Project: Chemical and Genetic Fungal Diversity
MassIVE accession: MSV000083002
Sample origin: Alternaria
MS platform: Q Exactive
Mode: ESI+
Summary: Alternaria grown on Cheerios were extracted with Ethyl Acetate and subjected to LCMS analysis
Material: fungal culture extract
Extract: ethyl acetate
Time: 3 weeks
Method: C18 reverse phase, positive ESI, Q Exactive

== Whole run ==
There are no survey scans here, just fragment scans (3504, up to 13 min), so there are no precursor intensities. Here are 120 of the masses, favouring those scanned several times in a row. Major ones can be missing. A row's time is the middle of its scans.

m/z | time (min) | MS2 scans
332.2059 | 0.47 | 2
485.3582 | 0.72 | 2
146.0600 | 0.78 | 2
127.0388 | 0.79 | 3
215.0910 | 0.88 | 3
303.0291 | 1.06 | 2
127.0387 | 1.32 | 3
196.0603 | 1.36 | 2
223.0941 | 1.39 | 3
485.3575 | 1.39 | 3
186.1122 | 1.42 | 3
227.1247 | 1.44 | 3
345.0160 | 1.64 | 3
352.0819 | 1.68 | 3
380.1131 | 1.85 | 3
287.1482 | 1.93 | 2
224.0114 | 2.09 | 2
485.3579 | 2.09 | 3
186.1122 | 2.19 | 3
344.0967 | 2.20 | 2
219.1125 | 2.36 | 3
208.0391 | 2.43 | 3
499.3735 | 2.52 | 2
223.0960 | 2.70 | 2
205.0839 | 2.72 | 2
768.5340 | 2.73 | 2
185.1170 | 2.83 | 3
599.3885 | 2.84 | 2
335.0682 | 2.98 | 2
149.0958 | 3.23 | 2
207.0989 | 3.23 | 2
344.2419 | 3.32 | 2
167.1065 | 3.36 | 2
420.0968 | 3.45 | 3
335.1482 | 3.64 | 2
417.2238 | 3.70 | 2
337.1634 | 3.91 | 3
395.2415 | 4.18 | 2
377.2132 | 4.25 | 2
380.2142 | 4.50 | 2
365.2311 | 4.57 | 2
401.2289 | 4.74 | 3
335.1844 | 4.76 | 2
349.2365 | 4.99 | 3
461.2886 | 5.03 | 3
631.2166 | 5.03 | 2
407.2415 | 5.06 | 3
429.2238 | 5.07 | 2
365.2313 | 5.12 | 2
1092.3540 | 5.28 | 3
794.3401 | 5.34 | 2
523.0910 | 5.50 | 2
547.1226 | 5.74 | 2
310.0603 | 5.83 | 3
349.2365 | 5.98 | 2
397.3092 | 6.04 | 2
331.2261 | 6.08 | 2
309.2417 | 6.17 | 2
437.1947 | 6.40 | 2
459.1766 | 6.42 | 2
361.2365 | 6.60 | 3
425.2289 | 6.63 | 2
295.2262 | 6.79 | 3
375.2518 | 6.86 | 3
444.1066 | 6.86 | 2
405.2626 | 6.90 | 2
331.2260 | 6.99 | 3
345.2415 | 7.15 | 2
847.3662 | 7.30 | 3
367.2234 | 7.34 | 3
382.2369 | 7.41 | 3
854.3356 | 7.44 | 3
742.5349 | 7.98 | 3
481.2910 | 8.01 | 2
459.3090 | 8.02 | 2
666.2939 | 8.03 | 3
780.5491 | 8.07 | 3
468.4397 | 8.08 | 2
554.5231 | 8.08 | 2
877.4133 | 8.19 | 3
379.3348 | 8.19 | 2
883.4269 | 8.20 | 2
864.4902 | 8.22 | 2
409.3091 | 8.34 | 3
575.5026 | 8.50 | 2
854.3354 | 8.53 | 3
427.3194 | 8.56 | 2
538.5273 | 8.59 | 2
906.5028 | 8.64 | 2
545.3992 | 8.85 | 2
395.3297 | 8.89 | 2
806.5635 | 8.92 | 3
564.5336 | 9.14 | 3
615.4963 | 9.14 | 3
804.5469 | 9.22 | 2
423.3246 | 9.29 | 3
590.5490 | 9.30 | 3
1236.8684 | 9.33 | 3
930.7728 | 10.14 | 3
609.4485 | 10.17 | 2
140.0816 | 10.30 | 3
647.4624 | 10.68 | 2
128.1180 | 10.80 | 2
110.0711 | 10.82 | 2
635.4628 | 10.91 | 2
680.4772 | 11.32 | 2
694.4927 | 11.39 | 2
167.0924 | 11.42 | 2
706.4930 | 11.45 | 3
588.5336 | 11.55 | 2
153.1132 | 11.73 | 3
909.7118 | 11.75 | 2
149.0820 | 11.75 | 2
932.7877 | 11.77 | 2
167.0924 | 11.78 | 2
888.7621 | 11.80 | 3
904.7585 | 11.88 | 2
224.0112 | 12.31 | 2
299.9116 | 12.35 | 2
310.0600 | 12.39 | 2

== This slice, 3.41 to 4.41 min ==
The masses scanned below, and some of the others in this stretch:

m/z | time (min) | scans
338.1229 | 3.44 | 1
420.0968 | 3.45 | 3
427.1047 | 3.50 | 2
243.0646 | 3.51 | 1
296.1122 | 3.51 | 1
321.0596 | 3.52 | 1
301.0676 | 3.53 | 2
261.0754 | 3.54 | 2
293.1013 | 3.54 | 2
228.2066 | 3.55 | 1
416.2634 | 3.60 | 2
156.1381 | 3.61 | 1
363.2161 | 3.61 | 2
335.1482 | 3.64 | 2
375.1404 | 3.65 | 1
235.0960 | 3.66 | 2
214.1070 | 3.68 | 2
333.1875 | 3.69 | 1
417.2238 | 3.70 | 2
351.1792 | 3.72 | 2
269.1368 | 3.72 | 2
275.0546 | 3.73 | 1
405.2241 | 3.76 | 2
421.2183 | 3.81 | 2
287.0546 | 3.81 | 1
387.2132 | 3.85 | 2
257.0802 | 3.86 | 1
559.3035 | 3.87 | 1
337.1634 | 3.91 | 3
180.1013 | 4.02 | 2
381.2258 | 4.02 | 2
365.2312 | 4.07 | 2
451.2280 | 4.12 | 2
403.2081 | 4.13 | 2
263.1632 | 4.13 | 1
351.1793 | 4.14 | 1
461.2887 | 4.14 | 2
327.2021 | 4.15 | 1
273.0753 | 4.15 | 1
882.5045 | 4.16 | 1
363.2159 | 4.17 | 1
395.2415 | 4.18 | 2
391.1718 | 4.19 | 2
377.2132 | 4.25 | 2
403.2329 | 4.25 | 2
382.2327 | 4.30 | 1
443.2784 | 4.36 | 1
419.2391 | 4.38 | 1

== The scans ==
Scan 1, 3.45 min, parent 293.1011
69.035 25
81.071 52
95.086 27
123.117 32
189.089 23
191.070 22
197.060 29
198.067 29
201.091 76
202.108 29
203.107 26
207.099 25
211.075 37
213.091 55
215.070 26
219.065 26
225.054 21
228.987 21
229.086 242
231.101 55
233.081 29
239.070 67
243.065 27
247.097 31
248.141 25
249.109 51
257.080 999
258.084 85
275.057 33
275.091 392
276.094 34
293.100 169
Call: Formula C15H16O6, ion [M+H]+. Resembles Altenuene (COc1cc(O)c2c(c1)C1=CC(O)C(O)CC1(C)OC2=O) but not peak for peak; possibly an isomer. Compound class: Organoheterocyclic compounds > Benzopyrans.
Assigned peaks:
- 197.060: C13H9O2+
- 201.091: C13H13O2+ (C2H4O4 lost)
- 203.107: C13H15O2+ (C2H2O4 lost)
- 211.075: C14H11O2+
- 213.091: C14H13O2+ (CH4O4 lost)
- 215.070: C13H11O3+ (C2H6O3 lost)
- 225.054: C14H9O3+
- 229.086: C14H13O3+ (CH2O2 + H2O lost)
- 231.101: C14H15O3+ (CH2O3 lost)
- 239.070: C15H11O3+ (3 H2O lost)
- 257.080: C15H13O4+ (2 H2O lost)
- 275.091: C15H15O5+ (H2O lost)
- 293.100: C15H17O6+ precursor

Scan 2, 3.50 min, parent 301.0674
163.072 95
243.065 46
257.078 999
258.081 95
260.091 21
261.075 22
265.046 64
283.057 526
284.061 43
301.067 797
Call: Ion C14H14NaO6+, likely [M+Na]+ of C14H14O6; structure open. Estimated probability 0.97.
Assigned peaks:
- 243.065: C14H11O4+
- 257.078: C13H14NaO4+ (CO2 lost)
- 283.057: C14H12NaO5+ (H2O lost)
- 301.067: C14H14NaO6+ precursor
Chance of each structure for C14H14O6 [M+Na]+:
- Alternarienonic acid, COc1cc(O)c(C(=O)O)c(C2=C(C)CC(O)C2=O)c1, p=0.12
- COc1cc(O)c2c(c1)C(C(=O)O)=C(C)CC(O)C2=O, p=0.03
- something else, p=0.85

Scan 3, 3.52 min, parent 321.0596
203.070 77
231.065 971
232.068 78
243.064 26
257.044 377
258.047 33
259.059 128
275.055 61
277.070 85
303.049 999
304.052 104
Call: Ion C15H13O8+, likely [M+H]+ of C15H12O8; structure open. Estimated probability 0.99. Class: Benzene and substituted derivatives.
Assigned peaks:
- 203.070: C12H11O3+ (C3H2O5 lost)
- 231.065: C13H11O4+ (C2H2O4 lost)
- 257.044: C14H9O5+ (CH2O2 + H2O lost)
- 259.059: C14H11O5+ (CH2O3 lost)
- 275.055: C14H11O6+ (CH2O2 lost)
- 277.070: C14H13O6+ (CO2 lost)
- 303.049: C15H11O7+ (H2O lost)

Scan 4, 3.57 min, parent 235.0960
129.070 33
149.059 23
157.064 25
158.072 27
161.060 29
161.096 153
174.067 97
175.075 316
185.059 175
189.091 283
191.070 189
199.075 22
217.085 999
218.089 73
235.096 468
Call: The ion is C13H15O4+. Estimated probability 1.00.
Assigned peaks:
- 161.096: C11H13O+ (C2H2O3 lost)
- 175.075: C11H11O2+ (C2H4O2 lost)
- 185.059: C12H9O2+
- 189.091: C12H13O2+ (CH2O2 lost)
- 191.070: C11H11O3+ (C2H4O lost)
- 217.085: C13H13O3+ (H2O lost)
- 235.096: C13H15O4+ precursor

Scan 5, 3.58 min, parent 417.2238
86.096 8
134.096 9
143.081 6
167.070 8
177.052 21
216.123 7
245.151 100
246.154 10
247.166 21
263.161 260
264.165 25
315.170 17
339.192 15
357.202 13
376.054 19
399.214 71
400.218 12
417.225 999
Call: Ion C22H34NaO6+, likely [M+Na]+ of C22H34O6; structure open. Estimated probability 0.92.
Assigned peaks:
- 177.052: C8H10NaO3+
- 245.151: C14H22NaO2+ (C8H12O4 lost)
- 247.166: C14H24NaO2+ (C8H10O4 lost)
- 263.161: C14H24NaO3+ (C8H10O3 lost)
- 339.192: C20H28NaO3+ (C2H6O3 lost)
- 357.202: C20H30NaO4+ (C2H4O2 lost)
- 399.214: C22H32NaO5+ (H2O lost)
- 417.225: C22H34NaO6+ precursor

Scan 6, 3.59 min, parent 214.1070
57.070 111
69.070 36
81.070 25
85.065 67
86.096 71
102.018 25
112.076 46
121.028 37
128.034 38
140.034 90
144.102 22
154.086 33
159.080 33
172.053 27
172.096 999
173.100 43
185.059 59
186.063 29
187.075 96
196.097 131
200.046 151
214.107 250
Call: Ion C10H16NO4+, likely [M+H]+ of C10H15NO4; structure open. Estimated probability 0.93.
Assigned peaks:
- 57.070: C4H9+ (C6H7NO4 lost)
- 85.065: C5H9O+ (C5H7NO3 lost)
- 86.096: C5H12N+ (C5H4O4 lost)
- 112.076: C6H10NO+ (C4H6O3 lost)
- 140.034: C6H6NO3+ (C4H10O lost)
- 172.096: C8H14NO3+ (C2H2O lost)
- 196.097: C10H14NO3+ (H2O lost)
- 214.107: C10H16NO4+ precursor

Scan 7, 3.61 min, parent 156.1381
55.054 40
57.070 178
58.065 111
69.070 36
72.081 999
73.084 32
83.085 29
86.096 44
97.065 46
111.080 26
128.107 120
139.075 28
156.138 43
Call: The ion is C9H18NO+. Estimated probability 1.00.
Assigned peaks:
- 55.054: C4H7+ (C5H11NO lost)
- 57.070: C4H9+ (C5H9NO lost)
- 58.065: C3H8N+ (C6H10O lost)
- 72.081: C4H10N+ (C5H8O lost)
- 86.096: C5H12N+ (C4H6O lost)
- 97.065: C6H9O+ (C3H9N lost)
- 128.107: C7H14NO+ (C2H4 lost)
- 156.138: C9H18NO+ precursor
Chance of each structure:
- Imagabalin, CCCC(C)CC(N)CC(=O)O as [M+H-H2O]+, p=0.22
- 5-amino-2,6-dimethylhept-2-en-4-one, CC(C)=CC(=O)C(N)C(C)C as [M+H]+, p=0.09
- 5-amino-2-methyloct-2-en-4-one, CCCC(N)C(=O)C=C(C)C as [M+H]+, p=0.04
- something else, p=0.65

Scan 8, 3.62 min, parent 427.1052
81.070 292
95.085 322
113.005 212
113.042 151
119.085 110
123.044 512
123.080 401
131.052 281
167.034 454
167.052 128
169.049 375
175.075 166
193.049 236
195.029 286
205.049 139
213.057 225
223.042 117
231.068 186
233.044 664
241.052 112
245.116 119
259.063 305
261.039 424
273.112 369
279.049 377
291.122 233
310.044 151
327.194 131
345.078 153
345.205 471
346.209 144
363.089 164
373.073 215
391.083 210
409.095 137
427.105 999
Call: Ion C19H23O9S+, likely [M+H]+ of C19H22O9S; structure open. Estimated probability 0.96.
Assigned peaks:
- 81.070: C6H9+
- 95.085: C7H11+
- 113.005: C5H5OS+
- 113.042: C6H9S+
- 119.085: C9H11+
- 123.044: C7H7O2+
- 123.080: C8H11O+
- 131.052: C6H11OS+
- 167.034: C8H7O4+
- 167.052: C9H11OS+
- 169.049: C8H9O4+
- 175.075: C11H11O2+
- 193.049: C10H9O4+
- 195.029: C9H7O5+
- 205.049: C11H9O4+
- 213.057: C10H13O3S+
- 223.042: C11H11O3S+
- 231.068: C10H15O4S+ (C9H8O5 lost)
- 233.044: C12H9O5+ (C7H14O4S lost)
- 241.052: C11H13O4S+ (C8H10O5 lost)
- 245.116: C15H17O3+ (C4H6O6S lost)
- 259.063: C11H15O5S+ (C8H8O4 lost)
- 261.039: C13H9O6+ (C6H14O3S lost)
- 273.112: C16H17O4+ (C3H6O5S lost)
- 279.049: C13H11O7+ (C6H12O2S lost)
- 291.122: C16H19O5+ (C3H4O4S lost)
- 345.078: C18H17O5S+
- 363.089: C18H19O6S+ (CH2O2 + H2O lost)
- 373.073: C19H17O6S+ (3 H2O lost)
- 391.083: C19H19O7S+ (2 H2O lost)
- 409.095: C19H21O8S+ (H2O lost)
- 427.105: C19H23O9S+ precursor
Chance of each structure for C19H22O9S [M+H]+:
- Cyclosulfoxicurvularin, CC1CCCC2C(C(=O)c3c(O)cc(O)cc3CC(=O)O1)C(O)(C(=O)O)C[S+]2[O-], p=0.20
- something else, p=0.80

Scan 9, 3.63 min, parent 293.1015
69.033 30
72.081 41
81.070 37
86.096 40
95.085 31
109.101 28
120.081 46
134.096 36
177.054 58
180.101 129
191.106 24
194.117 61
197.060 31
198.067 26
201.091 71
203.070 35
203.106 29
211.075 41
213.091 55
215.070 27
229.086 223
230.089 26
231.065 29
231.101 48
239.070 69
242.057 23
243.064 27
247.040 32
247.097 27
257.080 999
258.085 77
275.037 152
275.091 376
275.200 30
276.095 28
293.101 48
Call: Tentative: Altenuene (C15H16O6, [M+H]+), COc1cc(O)c2c(c1)C1=CC(O)C(O)CC1(C)OC2=O, or a close isomer. Belongs to Organoheterocyclic compounds / Benzopyrans.
Assigned peaks:
- 69.033: C4H5O+
- 201.091: C13H13O2+ (C2H4O4 lost)
- 203.106: C13H15O2+ (C2H2O4 lost)
- 211.075: C14H11O2+
- 213.091: C14H13O2+ (CH4O4 lost)
- 229.086: C14H13O3+ (CH2O2 + H2O lost)
- 231.101: C14H15O3+ (CH2O3 lost)
- 239.070: C15H11O3+ (3 H2O lost)
- 257.080: C15H13O4+ (2 H2O lost)
- 275.091: C15H15O5+ (H2O lost)
- 293.101: C15H17O6+ precursor

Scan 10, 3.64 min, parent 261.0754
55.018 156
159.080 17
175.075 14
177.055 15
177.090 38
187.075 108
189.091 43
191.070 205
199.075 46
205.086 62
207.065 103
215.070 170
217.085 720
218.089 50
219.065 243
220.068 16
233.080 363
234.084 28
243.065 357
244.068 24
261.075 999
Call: The ion is C14H13O5+. Estimated probability 1.00.
Assigned peaks:
- 55.018: C3H3O+
- 177.090: C11H13O2+ (C3O3 lost)
- 187.075: C12H11O2+ (C2H2O3 lost)
- 189.091: C12H13O2+ (C2O3 lost)
- 191.070: C11H11O3+ (C3H2O2 lost)
- 199.075: C13H11O2+ (CH2O3 lost)
- 205.086: C12H13O3+ (C2O2 lost)
- 207.065: C11H11O4+ (C3H2O lost)
- 215.070: C13H11O3+ (CH2O2 lost)
- 217.085: C13H13O3+ (CO2 lost)
- 219.065: C12H11O4+ (C2H2O lost)
- 233.080: C13H13O4+ (CO lost)
- 243.065: C14H11O4+ (H2O lost)
- 261.075: C14H13O5+ precursor

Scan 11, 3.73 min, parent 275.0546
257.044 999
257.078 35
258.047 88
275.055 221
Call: Best ion formula, uncertain: C14H11O6+. Estimated probability 0.67.
Assigned peaks:
- 257.044: C14H9O5+ (H2O lost)
- 275.055: C14H11O6+ precursor

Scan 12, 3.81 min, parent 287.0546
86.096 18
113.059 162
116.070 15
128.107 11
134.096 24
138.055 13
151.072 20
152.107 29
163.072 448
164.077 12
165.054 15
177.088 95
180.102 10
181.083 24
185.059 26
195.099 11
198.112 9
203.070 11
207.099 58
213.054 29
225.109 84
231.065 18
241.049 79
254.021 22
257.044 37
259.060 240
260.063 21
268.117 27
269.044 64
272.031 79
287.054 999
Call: Best ion formula, uncertain: C15H11O6+.

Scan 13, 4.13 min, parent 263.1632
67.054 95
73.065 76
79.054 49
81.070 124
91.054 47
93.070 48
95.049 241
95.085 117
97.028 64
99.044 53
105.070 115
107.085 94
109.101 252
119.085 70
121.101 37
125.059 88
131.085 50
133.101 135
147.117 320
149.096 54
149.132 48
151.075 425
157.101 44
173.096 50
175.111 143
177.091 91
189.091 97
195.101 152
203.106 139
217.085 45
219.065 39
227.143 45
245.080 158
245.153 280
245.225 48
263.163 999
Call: The ion is C16H23O3+. Estimated probability 1.00.
Assigned peaks:
- 67.054: C5H7+ (C11H16O3 lost)
- 73.065: C4H9O+ (C12H14O2 lost)
- 79.054: C6H7+ (C10H16O3 lost)
- 81.070: C6H9+ (C10H14O3 lost)
- 91.054: C7H7+ (C9H16O3 lost)
- 93.070: C7H9+ (C9H14O3 lost)
- 95.049: C6H7O+ (C10H16O2 lost)
- 95.085: C7H11+ (C9H12O3 lost)
- 97.028: C5H5O2+ (C11H18O lost)
- 99.044: C5H7O2+ (C11H16O lost)
- 105.070: C8H9+ (C8H14O3 lost)
- 107.085: C8H11+ (C8H12O3 lost)
- 109.101: C8H13+ (C8H10O3 lost)
- 119.085: C9H11+ (C7H12O3 lost)
- 121.101: C9H13+ (C7H10O3 lost)
- 125.059: C7H9O2+ (C9H14O lost)
- 131.085: C10H11+ (C6H12O3 lost)
- 133.101: C10H13+ (C6H10O3 lost)
- 147.117: C11H15+ (C5H8O3 lost)
- 149.096: C10H13O+ (C6H10O2 lost)
- 149.132: C11H17+ (C5H6O3 lost)
- 151.075: C9H11O2+ (C7H12O lost)
- 157.101: C12H13+ (C4H10O3 lost)
- 173.096: C12H13O+ (C4H10O2 lost)
- 175.111: C12H15O+ (C4H8O2 lost)
- 177.091: C11H13O2+ (C5H10O lost)
- 189.091: C12H13O2+ (C4H10O lost)
- 195.101: C11H15O3+ (C5H8 lost)
- 203.106: C13H15O2+ (C3H8O lost)
- 227.143: C16H19O+ (2 H2O lost)
- 245.153: C16H21O2+ (H2O lost)
- 263.163: C16H23O3+ precursor

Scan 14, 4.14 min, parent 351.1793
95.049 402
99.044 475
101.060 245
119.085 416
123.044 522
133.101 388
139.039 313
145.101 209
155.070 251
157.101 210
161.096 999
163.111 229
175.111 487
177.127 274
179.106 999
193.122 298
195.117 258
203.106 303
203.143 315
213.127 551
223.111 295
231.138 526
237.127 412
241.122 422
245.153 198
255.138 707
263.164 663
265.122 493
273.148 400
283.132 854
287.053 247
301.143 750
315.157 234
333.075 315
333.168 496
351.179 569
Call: The ion is C19H27O6+. Estimated probability 0.99.
Assigned peaks:
- 95.049: C6H7O+
- 99.044: C5H7O2+
- 101.060: C5H9O2+
- 119.085: C9H11+
- 123.044: C7H7O2+
- 133.101: C10H13+
- 139.039: C7H7O3+
- 145.101: C11H13+
- 155.070: C8H11O3+ (C11H16O3 lost)
- 157.101: C12H13+ (C7H14O6 lost)
- 161.096: C11H13O+ (C8H14O5 lost)
- 163.111: C11H15O+ (C8H12O5 lost)
- 175.111: C12H15O+ (C7H12O5 lost)
- 177.127: C12H17O+ (C7H10O5 lost)
- 179.106: C11H15O2+ (C8H12O4 lost)
- 193.122: C12H17O2+ (C7H10O4 lost)
- 203.106: C13H15O2+ (C6H12O4 lost)
- 203.143: C14H19O+ (C5H8O5 lost)
- 213.127: C15H17O+ (C4H10O5 lost)
- 223.111: C16H15O+
- 231.138: C15H19O2+ (C4H8O4 lost)
- 237.127: C17H17O+
- 241.122: C16H17O2+
- 245.153: C16H21O2+ (C3H6O4 lost)
- 255.138: C17H19O2+
- 263.164: C16H23O3+ (C3H4O3 lost)
- 265.122: C18H17O2+
- 273.148: C17H21O3+ (C2H6O3 lost)
- 283.132: C18H19O3+
- 301.143: C18H21O4+
- 315.157: C19H23O4+ (2 H2O lost)
- 333.168: C19H25O5+ (H2O lost)
- 351.179: C19H27O6+ precursor

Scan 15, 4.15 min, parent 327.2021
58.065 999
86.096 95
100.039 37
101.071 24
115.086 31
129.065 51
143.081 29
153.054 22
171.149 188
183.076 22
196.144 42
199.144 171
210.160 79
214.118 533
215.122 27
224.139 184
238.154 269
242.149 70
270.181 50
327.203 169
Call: Ion C15H27N4O4+, likely [M+H]+ of C15H26N4O4; structure open. Estimated probability 0.99. Class: Carboxylic acids and derivatives.
Assigned peaks:
- 58.065: C3H8N+
- 86.096: C5H12N+
- 129.065: C5H9N2O2+ (C10H18N2O2 lost)
- 171.149: C9H19N2O+ (C6H8N2O3 lost)
- 196.144: C10H18N3O+ (C5H9NO3 lost)
- 199.144: C10H19N2O2+ (C5H8N2O2 lost)
- 210.160: C11H20N3O+ (C4H7NO3 lost)
- 214.118: C9H16N3O3+ (C6H11NO lost)
- 224.139: C11H18N3O2+ (C4H9NO2 lost)
- 238.154: C12H20N3O2+ (C3H7NO2 lost)
- 242.149: C11H20N3O3+ (C4H7NO lost)
- 270.181: C13H24N3O3+ (C2H3NO lost)
- 327.203: C15H27N4O4+ precursor

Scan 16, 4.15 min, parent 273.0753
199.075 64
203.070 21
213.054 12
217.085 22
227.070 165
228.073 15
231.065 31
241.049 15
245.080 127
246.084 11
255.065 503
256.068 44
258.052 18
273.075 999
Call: The ion is C15H13O5+. Estimated probability 1.00.
Assigned peaks:
- 199.075: C13H11O2+ (C2H2O3 lost)
- 203.070: C12H11O3+ (C3H2O2 lost)
- 217.085: C13H13O3+ (C2O2 lost)
- 227.070: C14H11O3+ (CH2O2 lost)
- 231.065: C13H11O4+ (C2H2O lost)
- 245.080: C14H13O4+ (CO lost)
- 255.065: C15H11O4+ (H2O lost)
- 273.075: C15H13O5+ precursor

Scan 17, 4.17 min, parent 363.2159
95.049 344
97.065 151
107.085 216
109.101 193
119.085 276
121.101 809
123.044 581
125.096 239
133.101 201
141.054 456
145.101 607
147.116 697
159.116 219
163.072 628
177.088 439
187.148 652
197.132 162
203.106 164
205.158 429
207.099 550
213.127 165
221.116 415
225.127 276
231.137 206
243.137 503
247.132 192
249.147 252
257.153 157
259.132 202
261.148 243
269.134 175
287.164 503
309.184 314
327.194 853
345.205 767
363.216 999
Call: The ion is C21H31O5+. Estimated probability 1.00.
Assigned peaks:
- 95.049: C6H7O+
- 97.065: C6H9O+
- 107.085: C8H11+
- 109.101: C8H13+
- 119.085: C9H11+
- 121.101: C9H13+
- 123.044: C7H7O2+
- 125.096: C8H13O+
- 133.101: C10H13+
- 141.054: C7H9O3+
- 145.101: C11H13+
- 147.116: C11H15+
- 159.116: C12H15+
- 187.148: C14H19+ (C7H12O5 lost)
- 197.132: C15H17+ (C6H14O5 lost)
- 203.106: C13H15O2+ (C8H16O3 lost)
- 205.158: C14H21O+ (C7H10O4 lost)
- 213.127: C15H17O+ (C6H14O4 lost)
- 221.116: C13H17O3+ (C8H14O2 lost)
- 231.137: C15H19O2+ (C6H12O3 lost)
- 243.137: C16H19O2+ (C5H12O3 lost)
- 247.132: C15H19O3+ (C6H12O2 lost)
- 257.153: C17H21O2+ (C4H10O3 lost)
- 259.132: C16H19O3+ (C5H12O2 lost)
- 261.148: C16H21O3+ (C5H10O2 lost)
- 287.164: C18H23O3+ (C3H8O2 lost)
- 309.184: C21H25O2+ (3 H2O lost)
- 327.194: C21H27O3+ (2 H2O lost)
- 345.205: C21H29O4+ (H2O lost)
- 363.216: C21H31O5+ precursor

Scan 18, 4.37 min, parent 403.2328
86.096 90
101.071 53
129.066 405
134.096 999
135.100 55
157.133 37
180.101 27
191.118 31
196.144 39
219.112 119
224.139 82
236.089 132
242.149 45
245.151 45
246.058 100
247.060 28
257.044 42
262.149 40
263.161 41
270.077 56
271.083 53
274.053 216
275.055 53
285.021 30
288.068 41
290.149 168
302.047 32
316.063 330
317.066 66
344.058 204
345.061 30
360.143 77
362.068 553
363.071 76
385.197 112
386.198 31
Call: Ion C21H31N4O4+, likely [M+H]+ of C21H30N4O4; structure open. Estimated probability 0.97. Class: Carboxylic acids and derivatives.
Assigned peaks:
- 86.096: C5H12N+
- 101.071: C4H9N2O+
- 129.066: C5H9N2O2+
- 134.096: C9H12N+
- 219.112: C12H15N2O2+ (C9H16N2O2 lost)
- 224.139: C11H18N3O2+ (C10H13NO2 lost)
- 242.149: C11H20N3O3+ (C10H11NO lost)
- 290.149: C15H20N3O3+ (C6H11NO lost)

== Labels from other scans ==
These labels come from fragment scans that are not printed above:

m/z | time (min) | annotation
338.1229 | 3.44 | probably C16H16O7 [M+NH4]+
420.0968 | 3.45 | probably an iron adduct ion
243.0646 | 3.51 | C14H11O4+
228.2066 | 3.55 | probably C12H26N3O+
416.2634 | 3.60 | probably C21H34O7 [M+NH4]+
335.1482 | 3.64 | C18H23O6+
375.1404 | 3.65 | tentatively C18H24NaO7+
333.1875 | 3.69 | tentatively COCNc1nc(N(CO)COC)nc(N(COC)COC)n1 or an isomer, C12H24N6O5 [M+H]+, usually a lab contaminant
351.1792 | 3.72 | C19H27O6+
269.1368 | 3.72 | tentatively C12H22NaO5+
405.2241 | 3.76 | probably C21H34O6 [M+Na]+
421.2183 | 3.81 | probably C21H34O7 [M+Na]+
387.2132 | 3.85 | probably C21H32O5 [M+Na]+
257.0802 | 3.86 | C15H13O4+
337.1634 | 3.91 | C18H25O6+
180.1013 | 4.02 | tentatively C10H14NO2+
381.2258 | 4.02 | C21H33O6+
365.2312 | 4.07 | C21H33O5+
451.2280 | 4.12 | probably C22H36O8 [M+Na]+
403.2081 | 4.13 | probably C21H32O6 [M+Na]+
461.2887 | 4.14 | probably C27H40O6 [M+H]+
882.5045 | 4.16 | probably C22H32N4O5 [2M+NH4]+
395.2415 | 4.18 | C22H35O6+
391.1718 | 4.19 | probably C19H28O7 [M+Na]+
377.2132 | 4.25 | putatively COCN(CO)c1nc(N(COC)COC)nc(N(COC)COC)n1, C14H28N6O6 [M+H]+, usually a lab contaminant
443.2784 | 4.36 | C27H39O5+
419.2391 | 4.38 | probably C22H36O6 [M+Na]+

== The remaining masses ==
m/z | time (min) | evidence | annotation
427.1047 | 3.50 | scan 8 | probably C19H22O9S [M+H]+
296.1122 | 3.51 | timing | probably [M+NH4]+ of the molecule that gives 301.0676 (C14H14O6)
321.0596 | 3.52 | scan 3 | probably C15H12O8 [M+H]+
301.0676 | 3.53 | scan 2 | probably C14H14O6 [M+Na]+
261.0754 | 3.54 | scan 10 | C14H13O5+
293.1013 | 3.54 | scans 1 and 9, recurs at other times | tentatively Altenuene or an isomer, C15H16O6 [M+H]+ (perhaps background, or a peak's tail)
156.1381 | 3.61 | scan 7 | C9H18NO+
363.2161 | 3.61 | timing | probably [M+H-2H2O]+ of the molecule that gives 416.2634 (C21H34O7)
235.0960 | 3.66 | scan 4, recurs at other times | C13H15O4+ (perhaps background, or a peak's tail)
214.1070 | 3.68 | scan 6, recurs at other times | probably C10H15NO4 [M+H]+ (perhaps background, or a peak's tail)
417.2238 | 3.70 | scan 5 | probably C22H34O6 [M+Na]+
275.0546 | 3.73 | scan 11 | tentatively C14H11O6+
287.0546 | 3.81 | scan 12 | tentatively C15H11O6+
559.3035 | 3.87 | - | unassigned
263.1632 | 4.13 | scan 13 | C16H23O3+
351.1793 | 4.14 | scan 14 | C19H27O6+
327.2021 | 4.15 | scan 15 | probably C15H26N4O4 [M+H]+
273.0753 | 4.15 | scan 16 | C15H13O5+
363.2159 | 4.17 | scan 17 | C21H31O5+
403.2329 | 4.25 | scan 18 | probably C21H30N4O4 [M+H]+
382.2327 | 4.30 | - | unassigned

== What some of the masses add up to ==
- At 3.53 min, 2 masses probably come from one molecule, C14H14O6: 301.0676 [M+Na]+ and 296.1122 [M+NH4]+.
- At 3.60 min, 2 masses probably come from one molecule, C21H34O7: 416.2634 [M+NH4]+ and 363.2161 [M+H-2H2O]+.